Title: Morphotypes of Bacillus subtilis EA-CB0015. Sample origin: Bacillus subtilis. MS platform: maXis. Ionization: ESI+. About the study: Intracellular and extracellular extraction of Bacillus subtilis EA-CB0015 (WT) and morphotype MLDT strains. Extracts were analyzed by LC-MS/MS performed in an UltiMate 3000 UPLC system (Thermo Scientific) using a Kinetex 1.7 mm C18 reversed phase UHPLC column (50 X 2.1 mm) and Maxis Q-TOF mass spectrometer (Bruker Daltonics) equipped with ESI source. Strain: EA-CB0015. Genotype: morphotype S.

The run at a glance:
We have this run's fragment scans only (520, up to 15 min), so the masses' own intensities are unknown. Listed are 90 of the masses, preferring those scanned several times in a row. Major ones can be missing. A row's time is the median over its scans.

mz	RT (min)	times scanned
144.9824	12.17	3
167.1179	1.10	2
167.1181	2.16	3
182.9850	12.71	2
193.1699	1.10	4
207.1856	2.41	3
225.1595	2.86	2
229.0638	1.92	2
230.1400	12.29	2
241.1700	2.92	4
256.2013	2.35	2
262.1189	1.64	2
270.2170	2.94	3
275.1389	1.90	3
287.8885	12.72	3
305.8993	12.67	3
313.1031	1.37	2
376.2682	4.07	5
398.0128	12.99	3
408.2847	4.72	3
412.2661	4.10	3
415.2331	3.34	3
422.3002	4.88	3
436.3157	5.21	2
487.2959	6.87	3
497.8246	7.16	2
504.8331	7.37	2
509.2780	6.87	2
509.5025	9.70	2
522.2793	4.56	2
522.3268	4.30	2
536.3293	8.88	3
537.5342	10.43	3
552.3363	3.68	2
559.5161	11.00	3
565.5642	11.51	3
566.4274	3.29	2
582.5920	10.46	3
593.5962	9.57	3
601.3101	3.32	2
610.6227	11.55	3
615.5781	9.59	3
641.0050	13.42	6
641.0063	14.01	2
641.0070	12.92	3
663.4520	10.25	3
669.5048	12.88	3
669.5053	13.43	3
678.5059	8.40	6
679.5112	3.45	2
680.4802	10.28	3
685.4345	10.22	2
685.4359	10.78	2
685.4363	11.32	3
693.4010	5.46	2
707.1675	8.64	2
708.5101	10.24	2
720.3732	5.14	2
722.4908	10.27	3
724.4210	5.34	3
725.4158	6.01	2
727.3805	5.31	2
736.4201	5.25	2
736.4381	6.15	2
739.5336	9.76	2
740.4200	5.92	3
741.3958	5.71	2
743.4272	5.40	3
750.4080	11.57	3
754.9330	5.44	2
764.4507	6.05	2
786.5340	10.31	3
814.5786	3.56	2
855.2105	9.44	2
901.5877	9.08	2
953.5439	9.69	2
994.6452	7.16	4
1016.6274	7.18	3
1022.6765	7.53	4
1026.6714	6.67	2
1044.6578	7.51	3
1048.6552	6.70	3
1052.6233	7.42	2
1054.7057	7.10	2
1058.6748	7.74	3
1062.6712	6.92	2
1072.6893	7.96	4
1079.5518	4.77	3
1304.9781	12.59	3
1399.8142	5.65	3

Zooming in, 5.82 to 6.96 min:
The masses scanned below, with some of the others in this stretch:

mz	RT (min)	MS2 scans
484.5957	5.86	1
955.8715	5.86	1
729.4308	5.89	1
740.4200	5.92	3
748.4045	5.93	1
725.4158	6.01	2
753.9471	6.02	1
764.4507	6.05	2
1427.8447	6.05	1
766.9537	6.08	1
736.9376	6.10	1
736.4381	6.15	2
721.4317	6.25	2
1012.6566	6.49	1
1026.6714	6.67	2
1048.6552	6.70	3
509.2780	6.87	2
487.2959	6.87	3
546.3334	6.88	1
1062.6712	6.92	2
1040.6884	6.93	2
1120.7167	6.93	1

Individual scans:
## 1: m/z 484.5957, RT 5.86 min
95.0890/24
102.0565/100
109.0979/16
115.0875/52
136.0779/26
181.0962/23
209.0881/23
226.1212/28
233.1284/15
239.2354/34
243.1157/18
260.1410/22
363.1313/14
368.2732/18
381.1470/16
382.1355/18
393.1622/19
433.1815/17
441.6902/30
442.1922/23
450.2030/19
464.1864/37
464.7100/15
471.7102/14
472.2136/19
Small ions: 115.0875 C5H11N2O+, 102.0565 C4H8NO2+. No formula scored well. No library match.

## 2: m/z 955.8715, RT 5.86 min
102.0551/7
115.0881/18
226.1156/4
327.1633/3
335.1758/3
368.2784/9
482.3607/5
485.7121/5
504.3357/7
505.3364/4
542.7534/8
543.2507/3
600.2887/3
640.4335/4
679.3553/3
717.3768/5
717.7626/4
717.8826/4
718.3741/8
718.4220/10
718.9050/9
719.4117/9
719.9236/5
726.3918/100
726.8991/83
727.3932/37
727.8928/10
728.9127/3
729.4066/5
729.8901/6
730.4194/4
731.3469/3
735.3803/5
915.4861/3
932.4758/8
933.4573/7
Small ions: 115.0881 C5H11N2O+, 102.0551 C4H8NO2+. No formula scored well. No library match.

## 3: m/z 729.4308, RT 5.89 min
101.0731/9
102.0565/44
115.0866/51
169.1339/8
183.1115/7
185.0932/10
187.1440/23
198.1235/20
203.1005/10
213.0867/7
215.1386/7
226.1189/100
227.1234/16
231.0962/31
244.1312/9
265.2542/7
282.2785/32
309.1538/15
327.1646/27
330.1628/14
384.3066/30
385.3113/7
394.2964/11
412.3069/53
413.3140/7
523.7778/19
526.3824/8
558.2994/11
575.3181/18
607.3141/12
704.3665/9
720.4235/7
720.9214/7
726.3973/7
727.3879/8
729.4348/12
Small ions: 115.0866 C5H11N2O+, 102.0565 C4H8NO2+. No formula scored well. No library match.

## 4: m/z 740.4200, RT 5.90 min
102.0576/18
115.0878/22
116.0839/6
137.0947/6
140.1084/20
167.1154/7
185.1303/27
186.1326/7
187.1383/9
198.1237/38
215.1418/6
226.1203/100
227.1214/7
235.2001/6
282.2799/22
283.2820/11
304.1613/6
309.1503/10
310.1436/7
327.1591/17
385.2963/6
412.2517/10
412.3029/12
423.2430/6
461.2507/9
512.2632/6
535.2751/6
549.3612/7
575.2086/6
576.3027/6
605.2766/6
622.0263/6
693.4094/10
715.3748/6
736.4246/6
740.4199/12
C41H52F2N9O2+ fits the precursor's mass; [M+H]+ of C41H51F2N9O2. Structure not assigned.
Peak formulas, by exact mass:
- 740.4199 C41H52F2N9O2+ (precursor)
- 282.2799 C18H36NO+
- 226.1203 C8H13FN7+
- 185.1303 C9H17N2O2+
- 140.1084 C8H14NO+
- 115.0878 C5H11N2O+

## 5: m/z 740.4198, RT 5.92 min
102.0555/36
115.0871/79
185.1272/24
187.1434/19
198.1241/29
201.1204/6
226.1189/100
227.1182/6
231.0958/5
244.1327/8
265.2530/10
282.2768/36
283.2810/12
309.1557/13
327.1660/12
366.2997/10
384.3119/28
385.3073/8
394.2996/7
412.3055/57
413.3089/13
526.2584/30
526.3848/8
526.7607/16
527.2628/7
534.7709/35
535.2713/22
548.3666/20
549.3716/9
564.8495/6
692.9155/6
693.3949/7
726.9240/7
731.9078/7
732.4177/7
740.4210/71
Small ions: 115.0871 C5H11N2O+, 102.0555 C4H8NO2+. No formula scored well. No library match.

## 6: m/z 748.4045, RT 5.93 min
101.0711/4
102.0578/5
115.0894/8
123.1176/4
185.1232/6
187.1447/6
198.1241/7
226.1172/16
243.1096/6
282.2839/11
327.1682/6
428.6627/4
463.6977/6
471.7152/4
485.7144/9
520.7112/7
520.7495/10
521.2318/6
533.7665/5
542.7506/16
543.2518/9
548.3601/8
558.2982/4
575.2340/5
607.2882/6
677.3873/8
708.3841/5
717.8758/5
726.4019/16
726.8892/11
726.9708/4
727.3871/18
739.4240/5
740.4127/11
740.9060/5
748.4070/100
Small ions: 123.1176 C9H15+, 101.0711 C4H9N2O+. No formula scored well. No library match.

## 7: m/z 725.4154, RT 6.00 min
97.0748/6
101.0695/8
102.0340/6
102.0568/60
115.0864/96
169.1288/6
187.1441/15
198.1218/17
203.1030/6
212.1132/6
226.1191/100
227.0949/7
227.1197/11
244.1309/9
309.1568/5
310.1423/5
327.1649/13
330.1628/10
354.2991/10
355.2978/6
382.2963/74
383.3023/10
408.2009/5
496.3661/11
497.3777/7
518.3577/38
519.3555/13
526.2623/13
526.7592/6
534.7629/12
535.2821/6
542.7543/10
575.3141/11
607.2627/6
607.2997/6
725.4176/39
Small ions: 115.0864 C5H11N2O+, 102.0340 C7H4N+. No formula scored well. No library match.

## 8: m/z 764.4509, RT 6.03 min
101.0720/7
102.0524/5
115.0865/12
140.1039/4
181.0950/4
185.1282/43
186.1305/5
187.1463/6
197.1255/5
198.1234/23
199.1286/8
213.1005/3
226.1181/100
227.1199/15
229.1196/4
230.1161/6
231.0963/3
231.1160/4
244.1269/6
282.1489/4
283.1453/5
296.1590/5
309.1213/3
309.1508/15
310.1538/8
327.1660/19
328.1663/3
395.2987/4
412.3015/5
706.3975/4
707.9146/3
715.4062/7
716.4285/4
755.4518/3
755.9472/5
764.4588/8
Small ions: 115.0865 C5H11N2O+, 101.0720 C4H9N2O+. No formula scored well. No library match.

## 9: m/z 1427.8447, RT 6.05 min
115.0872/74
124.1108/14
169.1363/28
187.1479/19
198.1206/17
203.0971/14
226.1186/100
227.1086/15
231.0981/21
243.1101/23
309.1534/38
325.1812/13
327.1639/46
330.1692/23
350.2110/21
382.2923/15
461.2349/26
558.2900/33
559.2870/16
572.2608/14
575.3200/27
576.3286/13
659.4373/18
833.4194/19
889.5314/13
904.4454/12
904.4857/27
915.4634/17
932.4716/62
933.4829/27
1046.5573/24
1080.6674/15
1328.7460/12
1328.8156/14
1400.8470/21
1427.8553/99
Neutral losses: HCN to 1400.8470. Small ions: 115.0872 C5H11N2O+. No formula scored well. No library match.

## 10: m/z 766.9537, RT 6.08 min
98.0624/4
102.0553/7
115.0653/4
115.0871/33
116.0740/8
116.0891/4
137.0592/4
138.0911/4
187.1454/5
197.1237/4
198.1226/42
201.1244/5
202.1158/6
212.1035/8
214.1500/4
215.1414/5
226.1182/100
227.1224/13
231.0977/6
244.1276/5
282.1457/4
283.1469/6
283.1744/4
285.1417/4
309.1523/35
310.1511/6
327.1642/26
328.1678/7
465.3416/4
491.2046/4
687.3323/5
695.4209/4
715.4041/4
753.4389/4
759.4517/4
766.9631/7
Small ions: 115.0871 C5H11N2O+, 102.0553 C4H8NO2+. No formula scored well. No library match.

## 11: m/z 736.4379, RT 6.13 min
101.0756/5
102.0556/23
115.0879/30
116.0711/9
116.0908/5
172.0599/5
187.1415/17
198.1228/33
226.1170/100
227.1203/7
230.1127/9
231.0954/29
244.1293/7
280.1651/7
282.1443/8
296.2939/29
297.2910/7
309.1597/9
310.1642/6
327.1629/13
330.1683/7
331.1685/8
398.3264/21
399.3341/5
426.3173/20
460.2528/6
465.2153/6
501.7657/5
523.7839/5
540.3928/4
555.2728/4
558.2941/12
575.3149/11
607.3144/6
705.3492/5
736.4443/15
Small ions: 116.0711 C5H10NO2+, 115.0879 C5H11N2O+, 102.0556 C4H8NO2+. No formula scored well. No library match.

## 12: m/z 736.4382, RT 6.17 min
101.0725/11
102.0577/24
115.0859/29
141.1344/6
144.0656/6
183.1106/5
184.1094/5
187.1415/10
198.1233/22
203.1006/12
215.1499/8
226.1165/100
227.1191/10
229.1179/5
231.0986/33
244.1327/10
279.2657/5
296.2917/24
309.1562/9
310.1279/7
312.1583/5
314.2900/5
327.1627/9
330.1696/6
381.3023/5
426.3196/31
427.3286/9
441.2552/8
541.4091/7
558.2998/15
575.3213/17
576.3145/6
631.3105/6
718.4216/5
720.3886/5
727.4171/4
Ion C42H55FN9O2+; neutral C42H54FN9O2, RDBE 20; structure open.
Peak formulas, by exact mass:
- 314.2900 C16H36N5O+
- 310.1279 C16H16N5O2+
- 309.1562 C15H17N8+
- 279.2657 C12H32FN6+
- 215.1499 C9H19N4O2+
- 184.1094 C8H14N3O2+
- 115.0859 C5H11N2O+
- 101.0725 C4H9N2O+

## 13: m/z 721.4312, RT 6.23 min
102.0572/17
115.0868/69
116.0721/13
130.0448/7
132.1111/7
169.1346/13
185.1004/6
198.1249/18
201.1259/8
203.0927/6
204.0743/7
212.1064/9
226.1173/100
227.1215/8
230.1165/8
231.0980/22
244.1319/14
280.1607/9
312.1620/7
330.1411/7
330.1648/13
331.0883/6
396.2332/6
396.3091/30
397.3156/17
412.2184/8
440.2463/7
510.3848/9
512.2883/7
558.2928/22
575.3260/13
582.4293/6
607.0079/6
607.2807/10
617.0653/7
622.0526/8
Small ions: 116.0721 C5H10NO2+, 115.0868 C5H11N2O+. No formula scored well. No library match.

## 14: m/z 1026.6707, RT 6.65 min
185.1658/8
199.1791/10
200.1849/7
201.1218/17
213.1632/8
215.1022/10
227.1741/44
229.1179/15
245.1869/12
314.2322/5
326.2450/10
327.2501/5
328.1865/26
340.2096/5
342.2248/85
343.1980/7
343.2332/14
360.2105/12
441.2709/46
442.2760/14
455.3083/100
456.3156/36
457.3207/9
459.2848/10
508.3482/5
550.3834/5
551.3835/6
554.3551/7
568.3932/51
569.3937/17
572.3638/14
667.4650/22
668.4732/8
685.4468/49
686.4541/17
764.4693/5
Tentatively CC(C)CCCCCCCC(O)CC(=O)NC(CCC(=O)O)C(=O)NC(CC(C)C)C(=O)NC(CC(C)C)C(=O)NC(C(=O)NC(CC(=O)O)C(=O)NC(CC(C)C)C(=O)NC(CC(C)C)C(=O)O)C(C)C or a related isomer (C51H91N7O14, [M+H]+). Likely class: Carboxylic acids and derivatives.
Peak formulas, by exact mass:
- 327.2501 C15H31N6O2+
- 326.2450 C17H32N3O3+
- 245.1869 C12H25N2O3+
- 229.1179 C10H17N2O4+
- 215.1022 C9H15N2O4+
- 213.1632 C16H21+
- 185.1658 C10H21N2O+
Chance of each structure for C51H91N7O14 [M+H]+:
- 0.31 CC(C)CCCCCCCC(O)CC(=O)NC(CCC(=O)O)C(=O)NC(CC(C)C)C(=O)NC(CC(C)C)C(=O)NC(C(=O)NC(CC(=O)O)C(=O)NC(CC(C)C)C(=O)NC(CC(C)C)C(=O)O)C(C)C
- 0.69 not listed

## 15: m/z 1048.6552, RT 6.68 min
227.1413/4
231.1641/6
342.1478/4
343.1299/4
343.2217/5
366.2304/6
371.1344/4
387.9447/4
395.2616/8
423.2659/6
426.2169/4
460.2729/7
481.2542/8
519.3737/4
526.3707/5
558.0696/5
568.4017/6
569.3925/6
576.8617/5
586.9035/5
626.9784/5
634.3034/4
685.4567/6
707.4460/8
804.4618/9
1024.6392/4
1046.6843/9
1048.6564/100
Appears at about the same time as scan 14, and together they fit one molecule, C51H91N7O14, as [M+H]+ there and [M+Na]+ here. Tentatively CC(C)CCCCCCCC(O)CC(=O)NC(CCC(=O)O)C(=O)NC(CC(C)C)C(=O)NC(CC(C)C)C(=O)NC(C(=O)NC(CC(=O)O)C(=O)NC(CC(C)C)C(=O)NC(CC(C)C)C(=O)O)C(C)C or a related isomer (C51H91N7O14, [M+Na]+). Another ion of the same compound would help confirm this.

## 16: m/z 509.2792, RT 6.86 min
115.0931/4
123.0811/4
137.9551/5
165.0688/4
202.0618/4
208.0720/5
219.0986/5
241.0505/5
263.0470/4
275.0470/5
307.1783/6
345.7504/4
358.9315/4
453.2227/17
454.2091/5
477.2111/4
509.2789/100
Ion formula probably C29H43NaO4P+. Another ion of the same compound would help confirm this.

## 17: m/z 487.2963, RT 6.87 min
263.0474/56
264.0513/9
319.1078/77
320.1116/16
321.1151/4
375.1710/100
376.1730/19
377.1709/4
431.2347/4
Tentatively CC(C)(C)c1cc2c(c(C(C)(C)C)c1)OP(=O)(O)Oc1c(cc(C(C)(C)C)cc1C(C)(C)C)C2 (C29H43O4P, [M+H]+). Likely class: Organic phosphoric acids and derivatives.
Peak formulas, by exact mass:
- 375.1710 C21H28O4P+
- 319.1078 C17H20O4P+
- 263.0474 C13H12O4P+
Chance of each structure for C29H43O4P [M+H]+:
- 0.52 CC(C)(C)c1cc2c(c(C(C)(C)C)c1)OP(=O)(O)Oc1c(cc(C(C)(C)C)cc1C(C)(C)C)C2
- 0.04 CC(C)(C)c1ccc2c(C(C)(C)C)c1Cc1c(C(C)(C)C)ccc(c1C(C)(C)C)OP(=O)(O)O2
- 0.04 COP1(=O)Oc2c(cc(C(C)(C)C)cc2C(C)(C)C)-c2cc(C(C)(C)C)cc(C(C)(C)C)c2O1
- 0.04 CC(C)(C)c1cc2c(c(C(C)(C)C)c1)Cc1c(cc(C(C)(C)C)cc1C(C)(C)C)OP(=O)(O)O2
- 0.36 not listed

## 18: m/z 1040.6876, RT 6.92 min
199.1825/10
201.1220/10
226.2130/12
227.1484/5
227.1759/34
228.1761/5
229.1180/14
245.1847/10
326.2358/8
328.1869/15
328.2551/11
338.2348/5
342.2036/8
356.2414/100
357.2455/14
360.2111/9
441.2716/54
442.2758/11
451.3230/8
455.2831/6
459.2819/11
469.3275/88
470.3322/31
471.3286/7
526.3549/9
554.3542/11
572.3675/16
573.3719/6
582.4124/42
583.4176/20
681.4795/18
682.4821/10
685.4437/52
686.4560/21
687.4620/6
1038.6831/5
Tentatively CC(C)CCCCCCCCC(O)CC(=O)NC(CCC(=O)O)C(=O)NC(CC(C)C)C(=O)NC(CC(C)C)C(=O)NC(C(=O)NC(CC(=O)O)C(=O)NC(CC(C)C)C(=O)NC(CC(C)C)C(=O)O)C(C)C or a related isomer (C52H93N7O14, [M+H]+).
Peak formulas, by exact mass:
- 229.1180 C10H17N2O4+
- 228.1761 C16H22N+
- 227.1759 C12H23N2O2+
- 199.1825 C11H23N2O+
Chance of each structure for C52H93N7O14 [M+H]+:
- 0.10 CC(C)CCCCCCCCC(O)CC(=O)NC(CCC(=O)O)C(=O)NC(CC(C)C)C(=O)NC(CC(C)C)C(=O)NC(C(=O)NC(CC(=O)O)C(=O)NC(CC(C)C)C(=O)NC(CC(C)C)C(=O)O)C(C)C
- 0.08 Gageostatin A, CCC(C)CCCCCCCC(O)CC(=O)NC(CCC(=O)O)C(=O)NC(CC(C)C)C(=O)NC(CC(C)C)C(=O)NC(C(=O)NC(CC(=O)O)C(=O)NC(CC(C)C)C(=O)NC(CC(C)C)C(=O)O)C(C)C
- 0.07 CCCCCCCCCCCC(O)CC(=O)NC(CCC(=O)O)C(=O)NC(CC(C)C)C(=O)NC(CC(C)C)C(=O)NC(C(=O)NC(CC(=O)O)C(=O)NC(CC(C)C)C(=O)NC(CC(C)C)C(=O)O)C(C)C
- 0.75 not listed

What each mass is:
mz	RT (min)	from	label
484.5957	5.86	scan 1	unassigned
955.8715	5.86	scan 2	unassigned
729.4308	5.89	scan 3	unassigned
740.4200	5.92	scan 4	probably C41H51F2N9O2 [M+H]+
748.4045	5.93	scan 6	unassigned
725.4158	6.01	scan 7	unassigned
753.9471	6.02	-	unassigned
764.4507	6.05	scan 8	unassigned
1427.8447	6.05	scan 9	unassigned
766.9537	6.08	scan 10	unassigned
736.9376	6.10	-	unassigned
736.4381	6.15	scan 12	C42H55FN9O2+
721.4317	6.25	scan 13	unassigned
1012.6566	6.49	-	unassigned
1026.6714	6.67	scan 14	tentatively CC(C)CCCCCCCC(O)CC(=O)NC(CCC(=O)O)C(=O)NC(CC(C)C)C(=O)NC(CC(C)C)C(=O)NC(C(=O)NC(CC(=O)O)C(=O)NC(CC(C)C)C(=O)NC(CC(C)C)C(=O)O)C(C)C or an isomer, C51H91N7O14 [M+H]+
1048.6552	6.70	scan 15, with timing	probably [M+Na]+ of the molecule that gives 1026.6714 (C51H91N7O14)
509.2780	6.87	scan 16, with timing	probably [M+Na]+ of the molecule that gives 487.2959 (C29H43O4P), usually a lab contaminant
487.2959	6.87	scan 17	tentatively CC(C)(C)c1cc2c(c(C(C)(C)C)c1)OP(=O)(O)Oc1c(cc(C(C)(C)C)cc1C(C)(C)C)C2, C29H43O4P [M+H]+, usually a lab contaminant
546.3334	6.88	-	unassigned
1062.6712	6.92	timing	probably [M+Na]+ of the molecule that gives 1040.6884 (C52H93N7O14)
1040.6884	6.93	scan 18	tentatively CC(C)CCCCCCCCC(O)CC(=O)NC(CCC(=O)O)C(=O)NC(CC(C)C)C(=O)NC(CC(C)C)C(=O)NC(C(=O)NC(CC(=O)O)C(=O)NC(CC(C)C)C(=O)NC(CC(C)C)C(=O)O)C(C)C or an isomer, C52H93N7O14 [M+H]+
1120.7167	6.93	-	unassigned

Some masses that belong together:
- At 6.67 min, 2 masses probably come from one molecule, tentatively CC(C)CCCCCCCC(O)CC(=O)NC(CCC(=O)O)C(=O)NC(CC(C)C)C(=O)NC(CC(C)C)C(=O)NC(C(=O)NC(CC(=O)O)C(=O)NC(CC(C)C)C(=O)NC(CC(C)C)C(=O)O)C(C)C or an isomer (C51H91N7O14): 1026.6714 [M+H]+ and 1048.6552 [M+Na]+.
- At 6.87 min, 2 masses probably come from one molecule, tentatively CC(C)(C)c1cc2c(c(C(C)(C)C)c1)OP(=O)(O)Oc1c(cc(C(C)(C)C)cc1C(C)(C)C)C2 (C29H43O4P), usually a lab contaminant: 487.2959 [M+H]+ and 509.2780 [M+Na]+.
- At 6.93 min, 2 masses probably come from one molecule, tentatively CC(C)CCCCCCCCC(O)CC(=O)NC(CCC(=O)O)C(=O)NC(CC(C)C)C(=O)NC(CC(C)C)C(=O)NC(C(=O)NC(CC(=O)O)C(=O)NC(CC(C)C)C(=O)NC(CC(C)C)C(=O)O)C(C)C or an isomer (C52H93N7O14): 1040.6884 [M+H]+ and 1062.6712 [M+Na]+.